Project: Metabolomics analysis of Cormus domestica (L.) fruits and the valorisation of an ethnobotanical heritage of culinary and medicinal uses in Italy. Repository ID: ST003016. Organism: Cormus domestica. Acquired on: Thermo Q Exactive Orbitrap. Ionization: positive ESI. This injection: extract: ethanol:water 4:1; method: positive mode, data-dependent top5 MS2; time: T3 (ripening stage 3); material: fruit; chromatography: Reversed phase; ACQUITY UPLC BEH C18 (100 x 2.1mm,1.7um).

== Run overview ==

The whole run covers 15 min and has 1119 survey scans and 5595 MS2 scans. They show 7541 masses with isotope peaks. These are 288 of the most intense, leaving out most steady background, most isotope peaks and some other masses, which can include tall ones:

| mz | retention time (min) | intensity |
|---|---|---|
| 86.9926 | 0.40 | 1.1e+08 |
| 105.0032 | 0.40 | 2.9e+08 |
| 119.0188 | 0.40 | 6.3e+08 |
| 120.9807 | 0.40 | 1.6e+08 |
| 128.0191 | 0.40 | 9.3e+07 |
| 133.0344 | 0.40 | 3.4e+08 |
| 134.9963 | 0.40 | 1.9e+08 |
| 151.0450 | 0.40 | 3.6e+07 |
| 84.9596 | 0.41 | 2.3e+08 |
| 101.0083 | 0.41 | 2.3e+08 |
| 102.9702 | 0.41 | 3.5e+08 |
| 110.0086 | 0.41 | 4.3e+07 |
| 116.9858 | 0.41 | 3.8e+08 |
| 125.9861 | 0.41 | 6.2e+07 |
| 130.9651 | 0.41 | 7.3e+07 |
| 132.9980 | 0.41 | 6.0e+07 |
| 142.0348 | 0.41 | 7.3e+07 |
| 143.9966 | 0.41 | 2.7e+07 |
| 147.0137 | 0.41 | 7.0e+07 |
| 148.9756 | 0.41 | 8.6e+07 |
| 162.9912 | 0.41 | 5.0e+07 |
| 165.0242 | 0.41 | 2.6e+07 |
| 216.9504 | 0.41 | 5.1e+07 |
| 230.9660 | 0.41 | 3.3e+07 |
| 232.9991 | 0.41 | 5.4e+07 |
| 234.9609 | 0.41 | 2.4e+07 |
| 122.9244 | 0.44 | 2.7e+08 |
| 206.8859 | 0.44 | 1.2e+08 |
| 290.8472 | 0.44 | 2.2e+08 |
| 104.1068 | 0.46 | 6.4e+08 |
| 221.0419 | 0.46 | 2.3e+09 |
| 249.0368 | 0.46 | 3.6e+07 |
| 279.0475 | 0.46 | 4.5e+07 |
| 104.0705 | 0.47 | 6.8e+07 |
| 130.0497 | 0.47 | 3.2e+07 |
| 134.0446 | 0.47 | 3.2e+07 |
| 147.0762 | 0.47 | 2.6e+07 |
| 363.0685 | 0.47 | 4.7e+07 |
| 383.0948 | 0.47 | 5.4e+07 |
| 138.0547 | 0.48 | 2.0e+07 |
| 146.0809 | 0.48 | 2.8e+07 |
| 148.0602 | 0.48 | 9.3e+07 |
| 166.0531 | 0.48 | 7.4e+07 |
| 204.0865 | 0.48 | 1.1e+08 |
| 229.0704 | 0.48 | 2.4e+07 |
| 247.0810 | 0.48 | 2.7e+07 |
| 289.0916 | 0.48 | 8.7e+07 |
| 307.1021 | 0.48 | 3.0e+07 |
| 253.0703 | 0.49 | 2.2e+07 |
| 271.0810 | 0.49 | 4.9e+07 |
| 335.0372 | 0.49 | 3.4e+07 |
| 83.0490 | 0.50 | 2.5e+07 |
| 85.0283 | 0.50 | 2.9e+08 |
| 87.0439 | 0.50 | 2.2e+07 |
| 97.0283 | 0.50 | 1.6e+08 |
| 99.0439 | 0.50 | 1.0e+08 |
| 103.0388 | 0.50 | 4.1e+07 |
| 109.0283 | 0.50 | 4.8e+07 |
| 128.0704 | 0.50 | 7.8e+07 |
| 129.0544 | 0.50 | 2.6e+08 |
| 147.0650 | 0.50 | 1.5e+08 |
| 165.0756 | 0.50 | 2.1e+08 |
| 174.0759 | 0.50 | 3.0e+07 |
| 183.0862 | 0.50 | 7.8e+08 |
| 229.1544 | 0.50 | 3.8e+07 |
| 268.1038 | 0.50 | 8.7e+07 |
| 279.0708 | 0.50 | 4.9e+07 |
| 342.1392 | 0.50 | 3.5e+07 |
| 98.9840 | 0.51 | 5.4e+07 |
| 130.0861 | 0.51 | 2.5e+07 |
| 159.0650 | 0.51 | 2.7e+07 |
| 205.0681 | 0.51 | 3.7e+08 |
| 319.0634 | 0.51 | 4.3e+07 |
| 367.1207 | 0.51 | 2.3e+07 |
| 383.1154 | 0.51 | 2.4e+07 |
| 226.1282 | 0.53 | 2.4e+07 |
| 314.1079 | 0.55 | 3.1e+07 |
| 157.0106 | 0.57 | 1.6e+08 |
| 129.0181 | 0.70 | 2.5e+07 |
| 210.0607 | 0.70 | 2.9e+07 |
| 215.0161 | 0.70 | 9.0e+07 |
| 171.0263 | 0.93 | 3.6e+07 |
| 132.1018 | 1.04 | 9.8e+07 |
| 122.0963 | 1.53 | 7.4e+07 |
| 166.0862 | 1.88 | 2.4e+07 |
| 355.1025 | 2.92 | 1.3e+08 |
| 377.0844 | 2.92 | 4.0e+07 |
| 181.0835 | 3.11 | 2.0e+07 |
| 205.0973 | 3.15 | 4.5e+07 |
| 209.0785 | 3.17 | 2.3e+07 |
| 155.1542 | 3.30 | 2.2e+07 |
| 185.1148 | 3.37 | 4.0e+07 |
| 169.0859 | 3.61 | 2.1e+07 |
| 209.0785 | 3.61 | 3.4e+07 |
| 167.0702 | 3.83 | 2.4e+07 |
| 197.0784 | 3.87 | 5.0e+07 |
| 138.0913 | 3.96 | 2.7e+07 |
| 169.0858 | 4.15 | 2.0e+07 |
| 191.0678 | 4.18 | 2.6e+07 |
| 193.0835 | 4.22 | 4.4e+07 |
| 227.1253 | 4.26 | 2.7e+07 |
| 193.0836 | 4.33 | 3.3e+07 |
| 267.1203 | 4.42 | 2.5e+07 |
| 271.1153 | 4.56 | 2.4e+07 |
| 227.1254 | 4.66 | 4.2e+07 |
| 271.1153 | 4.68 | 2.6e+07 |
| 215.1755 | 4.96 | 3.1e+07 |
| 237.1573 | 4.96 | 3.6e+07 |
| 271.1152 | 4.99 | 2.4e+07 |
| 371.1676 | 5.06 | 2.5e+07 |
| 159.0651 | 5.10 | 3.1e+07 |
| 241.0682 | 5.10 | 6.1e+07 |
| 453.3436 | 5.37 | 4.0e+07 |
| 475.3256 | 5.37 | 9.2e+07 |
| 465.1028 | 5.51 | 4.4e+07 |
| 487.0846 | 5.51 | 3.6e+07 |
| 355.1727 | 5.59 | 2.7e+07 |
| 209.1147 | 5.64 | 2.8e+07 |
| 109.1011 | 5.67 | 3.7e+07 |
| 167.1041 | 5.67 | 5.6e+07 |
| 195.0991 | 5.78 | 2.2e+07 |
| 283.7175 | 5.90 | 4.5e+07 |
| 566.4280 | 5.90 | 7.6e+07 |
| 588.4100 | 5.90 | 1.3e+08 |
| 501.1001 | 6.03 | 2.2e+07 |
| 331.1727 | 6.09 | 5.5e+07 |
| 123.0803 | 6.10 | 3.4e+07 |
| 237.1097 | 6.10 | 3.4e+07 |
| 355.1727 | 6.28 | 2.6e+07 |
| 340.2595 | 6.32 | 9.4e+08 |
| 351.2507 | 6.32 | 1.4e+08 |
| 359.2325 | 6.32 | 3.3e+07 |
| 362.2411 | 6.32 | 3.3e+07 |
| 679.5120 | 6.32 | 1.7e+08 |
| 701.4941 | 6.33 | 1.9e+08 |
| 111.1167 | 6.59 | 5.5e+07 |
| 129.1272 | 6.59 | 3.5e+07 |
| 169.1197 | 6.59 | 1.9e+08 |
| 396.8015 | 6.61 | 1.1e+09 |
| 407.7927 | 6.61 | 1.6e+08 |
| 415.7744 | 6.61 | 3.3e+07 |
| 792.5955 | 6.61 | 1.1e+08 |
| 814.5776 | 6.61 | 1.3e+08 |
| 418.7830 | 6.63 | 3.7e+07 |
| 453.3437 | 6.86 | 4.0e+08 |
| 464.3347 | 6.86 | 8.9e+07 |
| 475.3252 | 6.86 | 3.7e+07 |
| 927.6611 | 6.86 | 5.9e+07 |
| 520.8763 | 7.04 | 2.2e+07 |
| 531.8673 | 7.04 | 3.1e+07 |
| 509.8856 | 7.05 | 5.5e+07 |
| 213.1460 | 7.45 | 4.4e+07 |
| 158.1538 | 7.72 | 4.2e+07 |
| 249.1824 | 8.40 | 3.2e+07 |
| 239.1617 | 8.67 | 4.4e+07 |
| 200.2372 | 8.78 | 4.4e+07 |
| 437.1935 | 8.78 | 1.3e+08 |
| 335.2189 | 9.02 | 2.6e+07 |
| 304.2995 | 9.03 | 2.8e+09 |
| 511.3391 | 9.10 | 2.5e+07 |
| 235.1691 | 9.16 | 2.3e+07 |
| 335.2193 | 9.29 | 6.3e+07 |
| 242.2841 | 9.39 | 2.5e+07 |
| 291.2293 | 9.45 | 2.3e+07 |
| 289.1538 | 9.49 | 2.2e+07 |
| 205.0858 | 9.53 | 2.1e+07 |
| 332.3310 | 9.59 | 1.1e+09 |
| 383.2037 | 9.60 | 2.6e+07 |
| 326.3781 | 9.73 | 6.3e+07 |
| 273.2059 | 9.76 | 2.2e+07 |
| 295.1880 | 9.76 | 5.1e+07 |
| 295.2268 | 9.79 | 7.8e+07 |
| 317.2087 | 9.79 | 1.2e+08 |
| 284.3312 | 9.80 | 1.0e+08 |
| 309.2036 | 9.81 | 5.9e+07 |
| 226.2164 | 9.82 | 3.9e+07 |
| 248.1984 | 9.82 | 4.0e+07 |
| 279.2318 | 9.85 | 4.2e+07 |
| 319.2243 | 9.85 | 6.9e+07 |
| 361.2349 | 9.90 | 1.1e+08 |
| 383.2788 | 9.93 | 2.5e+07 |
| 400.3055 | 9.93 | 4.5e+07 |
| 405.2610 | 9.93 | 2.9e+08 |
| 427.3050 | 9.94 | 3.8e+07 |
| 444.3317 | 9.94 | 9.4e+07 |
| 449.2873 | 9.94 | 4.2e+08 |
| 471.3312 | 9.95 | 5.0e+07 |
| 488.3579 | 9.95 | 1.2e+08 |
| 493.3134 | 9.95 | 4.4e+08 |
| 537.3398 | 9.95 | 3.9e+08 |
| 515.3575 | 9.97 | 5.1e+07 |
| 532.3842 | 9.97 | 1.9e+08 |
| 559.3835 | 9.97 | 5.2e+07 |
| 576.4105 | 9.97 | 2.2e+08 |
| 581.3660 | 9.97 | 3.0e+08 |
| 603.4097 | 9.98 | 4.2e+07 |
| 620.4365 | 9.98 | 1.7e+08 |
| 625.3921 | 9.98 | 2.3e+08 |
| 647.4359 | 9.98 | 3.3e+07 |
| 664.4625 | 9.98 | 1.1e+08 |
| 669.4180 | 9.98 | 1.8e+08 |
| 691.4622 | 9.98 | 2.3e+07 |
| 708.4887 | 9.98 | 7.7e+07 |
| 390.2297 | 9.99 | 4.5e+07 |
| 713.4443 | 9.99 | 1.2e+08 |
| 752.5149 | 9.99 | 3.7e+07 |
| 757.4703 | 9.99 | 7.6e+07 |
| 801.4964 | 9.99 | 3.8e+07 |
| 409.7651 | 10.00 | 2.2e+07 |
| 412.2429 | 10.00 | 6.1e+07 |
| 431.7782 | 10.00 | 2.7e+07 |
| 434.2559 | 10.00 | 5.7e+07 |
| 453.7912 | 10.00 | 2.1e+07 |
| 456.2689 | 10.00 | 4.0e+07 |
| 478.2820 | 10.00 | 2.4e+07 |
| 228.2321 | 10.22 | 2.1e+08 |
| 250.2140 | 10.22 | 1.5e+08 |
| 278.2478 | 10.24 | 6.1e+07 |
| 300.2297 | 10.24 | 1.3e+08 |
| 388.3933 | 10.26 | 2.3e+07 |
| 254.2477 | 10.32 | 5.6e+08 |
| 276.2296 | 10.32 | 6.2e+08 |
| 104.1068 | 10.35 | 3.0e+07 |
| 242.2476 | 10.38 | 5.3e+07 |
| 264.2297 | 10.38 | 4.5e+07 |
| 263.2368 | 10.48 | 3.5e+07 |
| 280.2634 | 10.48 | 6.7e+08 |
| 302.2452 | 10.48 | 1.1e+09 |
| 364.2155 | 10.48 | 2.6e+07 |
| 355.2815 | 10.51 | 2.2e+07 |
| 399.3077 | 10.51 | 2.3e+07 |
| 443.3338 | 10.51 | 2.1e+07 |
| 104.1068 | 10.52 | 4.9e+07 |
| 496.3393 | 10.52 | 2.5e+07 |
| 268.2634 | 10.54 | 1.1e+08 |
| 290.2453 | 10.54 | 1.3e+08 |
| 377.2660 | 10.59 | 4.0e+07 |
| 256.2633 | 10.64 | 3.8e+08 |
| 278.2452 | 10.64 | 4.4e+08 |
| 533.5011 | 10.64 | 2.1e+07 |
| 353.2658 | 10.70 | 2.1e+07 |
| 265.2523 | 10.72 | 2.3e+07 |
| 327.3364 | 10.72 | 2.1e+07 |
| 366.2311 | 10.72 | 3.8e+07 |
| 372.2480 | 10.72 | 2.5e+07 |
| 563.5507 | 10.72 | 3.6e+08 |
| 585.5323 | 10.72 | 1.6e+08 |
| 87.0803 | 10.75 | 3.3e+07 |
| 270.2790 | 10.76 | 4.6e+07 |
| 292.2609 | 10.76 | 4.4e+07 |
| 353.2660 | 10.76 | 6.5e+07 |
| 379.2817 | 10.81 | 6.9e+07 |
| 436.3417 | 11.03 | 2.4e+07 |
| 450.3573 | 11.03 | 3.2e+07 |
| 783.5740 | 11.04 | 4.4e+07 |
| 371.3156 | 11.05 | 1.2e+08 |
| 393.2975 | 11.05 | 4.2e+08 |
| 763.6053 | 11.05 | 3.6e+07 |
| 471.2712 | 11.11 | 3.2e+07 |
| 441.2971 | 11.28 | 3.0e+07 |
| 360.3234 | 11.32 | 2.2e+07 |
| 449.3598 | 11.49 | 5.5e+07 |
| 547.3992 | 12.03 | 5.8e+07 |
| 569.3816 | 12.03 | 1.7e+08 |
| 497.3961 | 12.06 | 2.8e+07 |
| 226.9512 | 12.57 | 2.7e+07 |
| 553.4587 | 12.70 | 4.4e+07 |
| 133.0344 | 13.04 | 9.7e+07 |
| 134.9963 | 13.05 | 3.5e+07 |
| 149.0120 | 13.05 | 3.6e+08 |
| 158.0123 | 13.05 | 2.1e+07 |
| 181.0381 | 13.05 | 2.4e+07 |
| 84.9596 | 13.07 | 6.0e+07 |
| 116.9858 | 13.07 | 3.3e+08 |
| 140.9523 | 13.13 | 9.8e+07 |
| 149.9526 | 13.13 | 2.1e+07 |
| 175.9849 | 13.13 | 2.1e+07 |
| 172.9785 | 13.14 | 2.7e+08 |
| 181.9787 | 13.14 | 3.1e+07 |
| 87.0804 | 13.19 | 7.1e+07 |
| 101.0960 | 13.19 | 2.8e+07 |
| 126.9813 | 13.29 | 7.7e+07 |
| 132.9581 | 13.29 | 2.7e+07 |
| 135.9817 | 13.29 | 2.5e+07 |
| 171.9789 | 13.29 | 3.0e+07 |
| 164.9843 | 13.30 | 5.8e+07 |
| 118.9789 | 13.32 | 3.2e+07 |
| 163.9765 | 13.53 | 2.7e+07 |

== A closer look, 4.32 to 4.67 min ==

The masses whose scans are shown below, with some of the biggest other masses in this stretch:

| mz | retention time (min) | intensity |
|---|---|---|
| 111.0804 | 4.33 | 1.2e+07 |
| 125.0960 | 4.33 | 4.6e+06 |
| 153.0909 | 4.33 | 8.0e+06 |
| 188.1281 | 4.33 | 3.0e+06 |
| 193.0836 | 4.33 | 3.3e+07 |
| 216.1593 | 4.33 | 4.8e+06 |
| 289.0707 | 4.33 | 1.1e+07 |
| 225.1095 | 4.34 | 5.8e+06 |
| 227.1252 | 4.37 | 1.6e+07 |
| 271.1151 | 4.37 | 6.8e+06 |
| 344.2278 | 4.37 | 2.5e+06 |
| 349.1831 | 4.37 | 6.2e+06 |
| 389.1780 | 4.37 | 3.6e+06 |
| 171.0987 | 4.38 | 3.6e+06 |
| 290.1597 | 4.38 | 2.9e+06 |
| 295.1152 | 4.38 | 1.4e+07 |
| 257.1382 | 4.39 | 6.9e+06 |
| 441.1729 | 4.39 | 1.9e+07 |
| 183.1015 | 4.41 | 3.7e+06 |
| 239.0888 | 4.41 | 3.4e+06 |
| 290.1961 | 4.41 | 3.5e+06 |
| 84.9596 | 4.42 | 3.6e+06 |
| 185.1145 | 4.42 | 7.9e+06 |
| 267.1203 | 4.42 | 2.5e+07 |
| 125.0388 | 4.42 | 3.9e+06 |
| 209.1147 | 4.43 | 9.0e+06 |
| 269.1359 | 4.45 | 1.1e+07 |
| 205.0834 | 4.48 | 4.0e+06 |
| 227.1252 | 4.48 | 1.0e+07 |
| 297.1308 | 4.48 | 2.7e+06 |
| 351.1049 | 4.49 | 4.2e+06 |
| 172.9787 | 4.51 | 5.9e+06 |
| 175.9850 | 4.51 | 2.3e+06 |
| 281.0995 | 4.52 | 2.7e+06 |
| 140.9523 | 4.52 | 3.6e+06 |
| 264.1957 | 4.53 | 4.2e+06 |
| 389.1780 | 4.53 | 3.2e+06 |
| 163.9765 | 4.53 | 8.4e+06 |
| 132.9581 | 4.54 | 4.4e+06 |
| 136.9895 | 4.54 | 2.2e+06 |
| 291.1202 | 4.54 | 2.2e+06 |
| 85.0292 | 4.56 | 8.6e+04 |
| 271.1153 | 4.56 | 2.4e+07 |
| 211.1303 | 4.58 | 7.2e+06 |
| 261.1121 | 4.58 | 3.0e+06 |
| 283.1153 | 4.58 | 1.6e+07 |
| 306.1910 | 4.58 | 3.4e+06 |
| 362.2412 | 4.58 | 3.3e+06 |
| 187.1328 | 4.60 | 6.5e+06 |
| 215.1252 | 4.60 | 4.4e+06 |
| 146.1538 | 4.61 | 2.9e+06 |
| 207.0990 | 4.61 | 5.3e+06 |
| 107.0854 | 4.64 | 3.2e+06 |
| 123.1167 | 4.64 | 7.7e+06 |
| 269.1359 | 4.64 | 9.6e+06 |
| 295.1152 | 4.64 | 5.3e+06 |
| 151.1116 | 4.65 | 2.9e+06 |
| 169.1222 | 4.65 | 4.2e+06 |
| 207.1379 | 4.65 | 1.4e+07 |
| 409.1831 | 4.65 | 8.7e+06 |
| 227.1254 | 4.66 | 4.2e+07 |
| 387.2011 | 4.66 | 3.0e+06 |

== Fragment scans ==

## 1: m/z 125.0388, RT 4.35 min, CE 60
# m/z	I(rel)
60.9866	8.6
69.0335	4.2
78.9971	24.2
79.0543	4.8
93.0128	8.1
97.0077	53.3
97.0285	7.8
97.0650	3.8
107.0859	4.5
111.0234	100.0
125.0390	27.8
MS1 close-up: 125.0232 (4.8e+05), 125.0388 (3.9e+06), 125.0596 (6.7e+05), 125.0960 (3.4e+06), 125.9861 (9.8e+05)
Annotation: Probably not a sample metabolite as such: aluminium adduct ion, AlC2H10O4+. The spectrum may be mixed.

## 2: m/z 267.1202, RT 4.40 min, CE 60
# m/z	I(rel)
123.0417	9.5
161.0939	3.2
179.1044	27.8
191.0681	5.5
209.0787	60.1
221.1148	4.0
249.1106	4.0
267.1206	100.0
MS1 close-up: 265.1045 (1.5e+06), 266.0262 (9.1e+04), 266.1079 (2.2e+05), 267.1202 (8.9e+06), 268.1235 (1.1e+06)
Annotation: Ion C12H20NaO5+, likely [M+Na]+ of C12H20O5; structure open.
Peak formulas, by exact mass:
267.1206: C12H20NaO5+ precursor
249.1106: C12H18NaO4+
221.1148: C11H18NaO3+
209.0787: C9H14NaO4+
191.0681: C9H12NaO3+
179.1044: C9H16NaO2+
161.0939: C9H14NaO+
123.0417: C5H8NaO2+

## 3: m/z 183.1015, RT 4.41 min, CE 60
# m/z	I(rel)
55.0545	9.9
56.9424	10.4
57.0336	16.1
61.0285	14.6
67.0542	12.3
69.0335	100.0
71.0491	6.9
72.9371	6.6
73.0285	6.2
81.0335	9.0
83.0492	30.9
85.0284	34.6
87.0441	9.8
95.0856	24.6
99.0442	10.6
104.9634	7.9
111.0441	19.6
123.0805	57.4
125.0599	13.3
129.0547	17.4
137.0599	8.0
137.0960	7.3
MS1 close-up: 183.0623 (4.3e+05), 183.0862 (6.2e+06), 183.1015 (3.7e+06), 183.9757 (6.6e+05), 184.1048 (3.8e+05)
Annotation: Ion C10H15O3+, likely [M+H]+ of C10H14O3; structure open. The spectrum may be mixed.
Peak formulas, by exact mass:
137.0960: C9H13O+
137.0599: C8H9O2+
129.0547: C6H9O3+
125.0599: C7H9O2+
123.0805: C8H11O+
111.0441: C6H7O2+
99.0442: C5H7O2+
95.0856: C7H11+
87.0441: C4H7O2+
85.0284: C4H5O2+
83.0492: C5H7O+
81.0335: C5H5O+
73.0285: C3H5O2+
71.0491: C4H7O+
69.0335: C4H5O+
67.0542: C5H7+
61.0285: C2H5O2+
57.0336: C3H5O+
55.0545: C4H7+

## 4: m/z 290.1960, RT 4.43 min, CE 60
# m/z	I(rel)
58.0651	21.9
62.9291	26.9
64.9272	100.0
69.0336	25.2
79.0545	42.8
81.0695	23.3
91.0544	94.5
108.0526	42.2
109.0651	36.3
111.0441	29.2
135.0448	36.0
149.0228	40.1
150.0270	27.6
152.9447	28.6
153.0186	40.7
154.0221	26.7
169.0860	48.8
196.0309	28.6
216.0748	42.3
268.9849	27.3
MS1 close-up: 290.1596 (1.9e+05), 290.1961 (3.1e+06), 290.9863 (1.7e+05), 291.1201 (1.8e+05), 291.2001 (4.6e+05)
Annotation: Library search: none. Formula: undetermined. Fragments with one fitting formula: 81.0695 C6H9+, 79.0545 C6H7+, 69.0336 C4H5O+, 58.0651 C3H8N+.

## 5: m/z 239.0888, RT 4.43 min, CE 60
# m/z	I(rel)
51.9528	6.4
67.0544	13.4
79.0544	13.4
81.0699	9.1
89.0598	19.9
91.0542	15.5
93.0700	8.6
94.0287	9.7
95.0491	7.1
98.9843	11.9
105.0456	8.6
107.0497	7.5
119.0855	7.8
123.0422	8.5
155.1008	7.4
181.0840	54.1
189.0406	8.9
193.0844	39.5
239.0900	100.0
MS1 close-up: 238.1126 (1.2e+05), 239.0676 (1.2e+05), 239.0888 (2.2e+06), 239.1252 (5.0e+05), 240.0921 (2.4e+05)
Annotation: Best ion formula, uncertain: C10H16NaO5+.
Peak formulas, by exact mass:
239.0900: C10H16NaO5+ precursor
193.0844: C9H14NaO3+
181.0840: C8H14NaO3+
123.0422: C5H8NaO2+
119.0855: C9H11+
107.0497: C7H7O+
95.0491: C6H7O+
93.0700: C7H9+
91.0542: C7H7+
89.0598: C4H9O2+
81.0699: C6H9+
79.0544: C6H7+
67.0544: C5H7+

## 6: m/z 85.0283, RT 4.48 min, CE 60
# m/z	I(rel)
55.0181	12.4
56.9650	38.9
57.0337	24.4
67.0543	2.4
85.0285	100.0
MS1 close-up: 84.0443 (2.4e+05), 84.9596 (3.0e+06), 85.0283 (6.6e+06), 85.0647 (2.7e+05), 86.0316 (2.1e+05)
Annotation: Ion C4H5O2+, likely [M+H]+ of C4H4O2; structure open.

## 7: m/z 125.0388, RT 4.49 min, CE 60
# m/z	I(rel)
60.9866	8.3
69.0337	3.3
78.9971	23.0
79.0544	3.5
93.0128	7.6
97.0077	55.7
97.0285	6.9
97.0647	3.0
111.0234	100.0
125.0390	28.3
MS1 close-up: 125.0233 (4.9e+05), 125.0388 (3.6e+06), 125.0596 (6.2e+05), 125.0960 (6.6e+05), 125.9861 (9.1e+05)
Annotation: Probably not a sample metabolite as such: aluminium adduct ion, AlC2H10O4+.

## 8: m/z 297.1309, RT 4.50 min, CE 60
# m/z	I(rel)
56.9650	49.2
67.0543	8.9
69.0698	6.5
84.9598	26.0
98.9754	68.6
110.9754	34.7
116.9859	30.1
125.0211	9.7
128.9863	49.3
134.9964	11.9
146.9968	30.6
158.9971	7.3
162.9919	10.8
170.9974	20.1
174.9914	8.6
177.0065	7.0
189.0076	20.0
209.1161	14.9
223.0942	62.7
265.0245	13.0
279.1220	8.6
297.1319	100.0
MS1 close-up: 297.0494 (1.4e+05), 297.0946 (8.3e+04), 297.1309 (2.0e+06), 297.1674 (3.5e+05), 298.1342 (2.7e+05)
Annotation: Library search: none. Formula: undetermined. Fragments with one fitting formula: 69.0698 C5H9+, 67.0543 C5H7+.

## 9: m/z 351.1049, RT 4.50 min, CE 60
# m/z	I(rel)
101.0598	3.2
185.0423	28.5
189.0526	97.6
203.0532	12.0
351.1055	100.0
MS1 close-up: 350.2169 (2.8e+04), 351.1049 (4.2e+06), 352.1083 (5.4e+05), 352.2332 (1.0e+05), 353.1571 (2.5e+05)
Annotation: Ion C15H20NaO8+, likely [M+Na]+ of C15H20O8; structure open.
Peak formulas, by exact mass:
351.1055: C15H20NaO8+ precursor
203.0532: C6H12NaO6+
189.0526: C9H10NaO3+
185.0423: C6H10NaO5+

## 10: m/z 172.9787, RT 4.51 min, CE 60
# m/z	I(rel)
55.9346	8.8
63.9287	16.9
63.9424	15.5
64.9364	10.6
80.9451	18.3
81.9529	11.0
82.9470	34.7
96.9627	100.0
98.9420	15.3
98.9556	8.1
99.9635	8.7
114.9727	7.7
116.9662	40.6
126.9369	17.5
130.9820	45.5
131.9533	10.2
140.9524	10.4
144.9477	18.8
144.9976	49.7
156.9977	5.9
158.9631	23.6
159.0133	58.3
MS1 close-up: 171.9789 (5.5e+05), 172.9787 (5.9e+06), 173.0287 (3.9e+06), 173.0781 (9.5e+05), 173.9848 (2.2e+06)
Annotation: Reads as inorganic or metal-containing ion.

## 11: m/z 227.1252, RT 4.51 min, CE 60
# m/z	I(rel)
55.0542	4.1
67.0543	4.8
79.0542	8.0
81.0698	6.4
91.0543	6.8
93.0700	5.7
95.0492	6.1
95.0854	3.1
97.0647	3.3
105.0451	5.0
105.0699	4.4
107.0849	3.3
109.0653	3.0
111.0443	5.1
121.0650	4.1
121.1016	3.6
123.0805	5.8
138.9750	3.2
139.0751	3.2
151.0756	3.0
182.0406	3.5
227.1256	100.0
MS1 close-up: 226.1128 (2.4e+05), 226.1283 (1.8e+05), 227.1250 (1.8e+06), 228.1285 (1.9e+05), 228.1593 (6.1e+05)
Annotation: Ion C10H20NaO4+, likely [M+Na]+ of C10H20O4; structure open.
Peak formulas, by exact mass:
227.1256: C10H20NaO4+ precursor
139.0751: C8H11O2+
123.0805: C8H11O+
121.1016: C9H13+
121.0650: C8H9O+
111.0443: C6H7O2+
109.0653: C7H9O+
107.0849: C8H11+
105.0699: C8H9+
97.0647: C6H9O+
95.0854: C7H11+
95.0492: C6H7O+
93.0700: C7H9+
91.0543: C7H7+
81.0698: C6H9+
79.0542: C6H7+
67.0543: C5H7+
55.0542: C4H7+

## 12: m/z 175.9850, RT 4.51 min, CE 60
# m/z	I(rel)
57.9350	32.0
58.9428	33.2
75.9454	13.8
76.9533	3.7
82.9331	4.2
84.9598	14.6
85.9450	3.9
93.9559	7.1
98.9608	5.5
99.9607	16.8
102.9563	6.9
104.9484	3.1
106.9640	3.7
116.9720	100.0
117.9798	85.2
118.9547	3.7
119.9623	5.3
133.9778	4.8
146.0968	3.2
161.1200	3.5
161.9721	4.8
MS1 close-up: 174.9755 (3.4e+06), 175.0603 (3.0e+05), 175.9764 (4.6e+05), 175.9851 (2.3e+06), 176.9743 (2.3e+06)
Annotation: Reads as inorganic or metal-containing ion.

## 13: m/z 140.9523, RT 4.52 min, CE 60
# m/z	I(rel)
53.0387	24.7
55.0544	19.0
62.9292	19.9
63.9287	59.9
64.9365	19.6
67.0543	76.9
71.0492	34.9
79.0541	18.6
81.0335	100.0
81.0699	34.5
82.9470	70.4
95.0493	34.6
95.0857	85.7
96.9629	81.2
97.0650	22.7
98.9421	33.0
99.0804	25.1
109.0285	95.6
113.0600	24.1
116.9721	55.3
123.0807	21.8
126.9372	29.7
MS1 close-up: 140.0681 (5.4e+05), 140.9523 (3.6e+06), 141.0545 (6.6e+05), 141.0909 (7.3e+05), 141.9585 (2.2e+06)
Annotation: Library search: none. Formula: undetermined. Losses from the precursor: C2H2O to 98.9421, CO2 to 96.9629.

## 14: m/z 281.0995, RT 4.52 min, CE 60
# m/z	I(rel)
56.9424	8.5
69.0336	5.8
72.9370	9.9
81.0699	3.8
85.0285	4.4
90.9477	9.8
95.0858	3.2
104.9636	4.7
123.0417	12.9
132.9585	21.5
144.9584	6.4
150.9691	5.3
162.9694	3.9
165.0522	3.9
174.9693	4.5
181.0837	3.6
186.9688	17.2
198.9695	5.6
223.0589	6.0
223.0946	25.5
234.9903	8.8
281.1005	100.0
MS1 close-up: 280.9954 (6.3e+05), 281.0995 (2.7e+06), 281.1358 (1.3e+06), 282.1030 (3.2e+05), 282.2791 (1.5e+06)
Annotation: Ion C12H18NaO6+, likely [M+Na]+ of C12H18O6; structure open.

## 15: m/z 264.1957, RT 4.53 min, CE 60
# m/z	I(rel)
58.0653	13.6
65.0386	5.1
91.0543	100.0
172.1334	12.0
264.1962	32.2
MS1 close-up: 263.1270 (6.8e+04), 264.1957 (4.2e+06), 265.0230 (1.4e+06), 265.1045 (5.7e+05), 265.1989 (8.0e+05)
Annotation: Ion C16H26NO2+, likely [M]+ of C16H26NO2; structure open. Class: Benzene and substituted derivatives.
Peak formulas, by exact mass:
264.1962: C16H26NO2+ precursor
172.1334: C9H18NO2+
91.0543: C7H7+
65.0386: C5H5+
58.0653: C3H8N+
Candidates for C16H26NO2 [M]+, with the chance of each:
C[N+](C)(CCCCCCC(=O)O)Cc1ccccc1 (in silico), p=0.18
not listed, p=0.82

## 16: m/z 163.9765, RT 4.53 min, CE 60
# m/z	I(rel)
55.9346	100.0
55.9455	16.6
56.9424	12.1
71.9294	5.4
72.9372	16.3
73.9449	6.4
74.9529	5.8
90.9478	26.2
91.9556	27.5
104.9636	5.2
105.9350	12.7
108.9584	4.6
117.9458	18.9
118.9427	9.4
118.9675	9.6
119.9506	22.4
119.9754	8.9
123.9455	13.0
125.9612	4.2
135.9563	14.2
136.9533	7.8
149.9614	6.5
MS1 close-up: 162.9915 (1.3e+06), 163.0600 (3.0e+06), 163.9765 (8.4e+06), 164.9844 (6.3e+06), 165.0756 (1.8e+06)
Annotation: Reads as inorganic or metal-containing ion.

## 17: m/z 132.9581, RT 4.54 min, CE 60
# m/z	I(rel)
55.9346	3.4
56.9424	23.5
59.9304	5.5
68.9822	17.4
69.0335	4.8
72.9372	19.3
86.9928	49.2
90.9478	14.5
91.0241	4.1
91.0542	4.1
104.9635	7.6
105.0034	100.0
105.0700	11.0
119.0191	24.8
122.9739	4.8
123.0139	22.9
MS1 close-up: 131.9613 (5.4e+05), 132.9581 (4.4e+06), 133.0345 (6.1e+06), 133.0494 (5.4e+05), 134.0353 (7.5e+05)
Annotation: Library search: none. Formula: undetermined. The spectrum may be mixed.

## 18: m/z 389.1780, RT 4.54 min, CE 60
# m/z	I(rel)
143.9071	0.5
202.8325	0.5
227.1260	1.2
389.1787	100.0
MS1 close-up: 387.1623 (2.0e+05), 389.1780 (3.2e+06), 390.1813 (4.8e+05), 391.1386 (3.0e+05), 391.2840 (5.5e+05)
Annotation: Best ion formula, uncertain: C16H30NaO9+.
Peak formulas, by exact mass:
389.1787: C16H30NaO9+ precursor
227.1260: C10H20NaO4+
Candidates for C16H30O9 [M+Na]+, with the chance of each:
C=C(CCC(O)C(C)(C)O)C(O)COC1OC(CO)C(O)C(O)C1O, p=0.06
7-Methyl-3-methylene-1,2,6,7-octanetetrol 2-glucoside, C=C(CCC(O)C(C)(C)O)C(CO)OC1OC(CO)C(O)C(O)C1O, p=0.04
not listed, p=0.90

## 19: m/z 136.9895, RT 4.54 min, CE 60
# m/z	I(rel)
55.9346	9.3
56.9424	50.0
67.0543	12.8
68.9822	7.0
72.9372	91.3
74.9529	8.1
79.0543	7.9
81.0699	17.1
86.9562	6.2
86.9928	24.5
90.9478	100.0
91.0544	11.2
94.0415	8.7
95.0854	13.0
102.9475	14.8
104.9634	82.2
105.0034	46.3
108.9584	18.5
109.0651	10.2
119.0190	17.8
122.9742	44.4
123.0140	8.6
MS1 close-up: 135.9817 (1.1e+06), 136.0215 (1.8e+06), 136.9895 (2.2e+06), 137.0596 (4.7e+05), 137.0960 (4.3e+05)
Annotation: Reads as inorganic or metal-containing ion.

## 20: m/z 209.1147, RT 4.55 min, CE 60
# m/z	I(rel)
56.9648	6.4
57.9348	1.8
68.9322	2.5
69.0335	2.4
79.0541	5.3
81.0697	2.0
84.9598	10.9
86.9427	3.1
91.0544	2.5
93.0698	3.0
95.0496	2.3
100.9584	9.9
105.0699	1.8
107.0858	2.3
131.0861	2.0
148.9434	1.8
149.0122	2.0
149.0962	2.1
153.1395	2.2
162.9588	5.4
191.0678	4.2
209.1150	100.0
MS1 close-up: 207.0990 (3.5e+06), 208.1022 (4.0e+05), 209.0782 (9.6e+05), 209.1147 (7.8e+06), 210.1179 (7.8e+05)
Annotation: Best ion formula, uncertain: C10H18NaO3+.

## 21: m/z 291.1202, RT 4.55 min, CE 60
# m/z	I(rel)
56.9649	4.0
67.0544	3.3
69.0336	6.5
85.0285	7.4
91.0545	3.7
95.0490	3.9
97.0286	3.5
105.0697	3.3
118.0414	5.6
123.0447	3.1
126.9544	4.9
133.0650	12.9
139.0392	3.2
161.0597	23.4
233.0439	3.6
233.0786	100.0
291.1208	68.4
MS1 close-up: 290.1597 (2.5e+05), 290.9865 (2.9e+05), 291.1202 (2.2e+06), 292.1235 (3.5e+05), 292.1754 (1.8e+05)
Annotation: Ion C14H20NaO5+, likely [M+Na]+ of C14H20O5; structure open.
Peak formulas, by exact mass:
291.1208: C14H20NaO5+ precursor
233.0786: C11H14NaO4+
161.0597: C10H9O2+
133.0650: C9H9O+
85.0285: C4H5O2+
69.0336: C4H5O+

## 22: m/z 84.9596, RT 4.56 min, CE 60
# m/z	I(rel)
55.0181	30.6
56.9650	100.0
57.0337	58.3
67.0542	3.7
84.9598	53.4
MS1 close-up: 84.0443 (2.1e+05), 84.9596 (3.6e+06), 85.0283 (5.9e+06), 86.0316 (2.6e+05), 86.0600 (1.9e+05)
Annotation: Reads as inorganic or metal-containing ion. The spectrum may be mixed.

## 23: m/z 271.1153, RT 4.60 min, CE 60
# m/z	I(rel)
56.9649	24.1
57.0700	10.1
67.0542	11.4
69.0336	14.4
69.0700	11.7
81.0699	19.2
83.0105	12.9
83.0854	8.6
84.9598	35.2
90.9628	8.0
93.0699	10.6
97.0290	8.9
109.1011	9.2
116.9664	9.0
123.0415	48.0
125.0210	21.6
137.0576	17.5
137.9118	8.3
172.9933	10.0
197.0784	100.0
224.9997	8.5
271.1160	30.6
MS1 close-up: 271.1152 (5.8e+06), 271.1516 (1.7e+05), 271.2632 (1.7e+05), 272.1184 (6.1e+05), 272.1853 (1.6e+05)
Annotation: Best ion formula, uncertain: C11H20NaO6+.
Peak formulas, by exact mass:
271.1160: C11H20NaO6+ precursor
197.0784: C8H14NaO4+
137.0576: C6H10NaO2+
125.0210: C4H6NaO3+
123.0415: C5H8NaO2+
109.1011: C8H13+
97.0290: C5H5O2+
93.0699: C7H9+
83.0854: C6H11+
83.0105: C2H4NaO2+
81.0699: C6H9+
69.0700: C5H9+
69.0336: C4H5O+
67.0542: C5H7+
57.0700: C4H9+

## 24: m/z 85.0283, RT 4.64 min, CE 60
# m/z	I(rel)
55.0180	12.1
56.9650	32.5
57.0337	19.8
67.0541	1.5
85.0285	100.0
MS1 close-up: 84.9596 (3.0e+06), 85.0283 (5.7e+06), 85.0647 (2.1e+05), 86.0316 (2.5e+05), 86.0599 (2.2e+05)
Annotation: Ion C4H5O2+, likely [M+H]+ of C4H4O2; structure open.

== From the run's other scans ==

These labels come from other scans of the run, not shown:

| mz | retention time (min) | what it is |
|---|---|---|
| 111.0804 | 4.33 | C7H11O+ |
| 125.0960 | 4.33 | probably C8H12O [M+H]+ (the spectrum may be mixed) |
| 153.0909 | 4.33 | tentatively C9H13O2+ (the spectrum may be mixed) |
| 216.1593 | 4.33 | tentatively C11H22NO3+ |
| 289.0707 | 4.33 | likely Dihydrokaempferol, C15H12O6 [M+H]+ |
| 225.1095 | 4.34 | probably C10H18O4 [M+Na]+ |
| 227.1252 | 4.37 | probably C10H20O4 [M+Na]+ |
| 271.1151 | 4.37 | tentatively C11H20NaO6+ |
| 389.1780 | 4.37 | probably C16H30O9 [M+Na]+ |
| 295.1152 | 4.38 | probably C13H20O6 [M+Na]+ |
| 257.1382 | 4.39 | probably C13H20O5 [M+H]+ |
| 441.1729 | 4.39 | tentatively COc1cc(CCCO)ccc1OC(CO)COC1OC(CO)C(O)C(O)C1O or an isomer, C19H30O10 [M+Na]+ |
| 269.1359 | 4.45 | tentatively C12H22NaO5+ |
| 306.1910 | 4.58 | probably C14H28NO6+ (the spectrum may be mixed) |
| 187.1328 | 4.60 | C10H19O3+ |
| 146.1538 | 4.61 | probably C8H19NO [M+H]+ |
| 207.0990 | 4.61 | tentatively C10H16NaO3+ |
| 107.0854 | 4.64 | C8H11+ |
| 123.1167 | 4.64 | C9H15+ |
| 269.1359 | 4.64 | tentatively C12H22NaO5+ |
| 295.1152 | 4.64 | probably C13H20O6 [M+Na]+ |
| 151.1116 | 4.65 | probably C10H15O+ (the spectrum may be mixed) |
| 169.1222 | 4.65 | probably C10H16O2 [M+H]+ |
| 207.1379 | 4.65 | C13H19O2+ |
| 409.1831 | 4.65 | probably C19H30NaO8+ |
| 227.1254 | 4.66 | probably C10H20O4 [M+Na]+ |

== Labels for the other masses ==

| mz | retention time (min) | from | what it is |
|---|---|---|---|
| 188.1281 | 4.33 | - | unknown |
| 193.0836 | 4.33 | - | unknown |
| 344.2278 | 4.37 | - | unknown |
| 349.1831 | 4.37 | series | likely a PEG-type polymer or detergent, in a series 44.026 Da apart in neutral mass |
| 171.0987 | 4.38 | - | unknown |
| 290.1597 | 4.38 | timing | probably [M+NH4]+ of the molecule that gives 295.1152 (C13H20O6) |
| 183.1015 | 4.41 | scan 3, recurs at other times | probably C10H14O3 [M+H]+ (the spectrum may be mixed) (perhaps background, or a peak's tail) |
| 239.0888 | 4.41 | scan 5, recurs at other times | tentatively C10H16NaO5+ (perhaps background, or a peak's tail) |
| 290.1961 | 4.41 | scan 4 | unknown |
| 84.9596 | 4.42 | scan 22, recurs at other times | probably an inorganic or metal-containing ion (perhaps background, or a peak's tail) |
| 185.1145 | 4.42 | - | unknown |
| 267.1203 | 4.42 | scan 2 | probably C12H20O5 [M+Na]+ |
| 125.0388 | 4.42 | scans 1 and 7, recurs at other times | probably an aluminium adduct ion (perhaps background, or a peak's tail) |
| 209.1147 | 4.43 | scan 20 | tentatively C10H18NaO3+ |
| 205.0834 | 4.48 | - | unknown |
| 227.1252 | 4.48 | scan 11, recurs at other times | probably C10H20O4 [M+Na]+ (perhaps background, or a peak's tail) |
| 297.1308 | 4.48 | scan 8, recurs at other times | unknown (perhaps background, or a peak's tail) |
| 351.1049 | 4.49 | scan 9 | probably C15H20O8 [M+Na]+ |
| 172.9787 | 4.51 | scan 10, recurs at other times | probably an inorganic or metal-containing ion (perhaps background, or a peak's tail) |
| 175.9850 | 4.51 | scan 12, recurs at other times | probably an inorganic or metal-containing ion (perhaps background, or a peak's tail) |
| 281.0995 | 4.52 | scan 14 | probably C12H18O6 [M+Na]+ |
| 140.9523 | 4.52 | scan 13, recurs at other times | unknown (perhaps background, or a peak's tail) |
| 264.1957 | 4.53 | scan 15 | probably C16H26NO2 [M]+ |
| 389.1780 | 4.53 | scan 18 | tentatively C16H30NaO9+ |
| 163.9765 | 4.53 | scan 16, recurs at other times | probably an inorganic or metal-containing ion (perhaps background, or a peak's tail) |
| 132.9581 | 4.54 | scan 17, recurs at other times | unknown (perhaps background, or a peak's tail) |
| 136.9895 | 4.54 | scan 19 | probably an inorganic or metal-containing ion |
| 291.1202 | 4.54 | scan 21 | probably C14H20O5 [M+Na]+ |
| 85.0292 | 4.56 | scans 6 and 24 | probably C4H4O2 [M+H]+ |
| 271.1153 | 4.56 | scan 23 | tentatively C11H20NaO6+ |
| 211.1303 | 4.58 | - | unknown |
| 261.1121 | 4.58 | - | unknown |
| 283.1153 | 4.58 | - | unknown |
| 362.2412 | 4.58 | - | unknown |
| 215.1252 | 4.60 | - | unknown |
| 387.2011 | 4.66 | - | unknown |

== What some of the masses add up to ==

- At 4.38 min, 2 masses probably come from one molecule, C13H20O6: 295.1152 [M+Na]+ and 290.1597 [M+NH4]+.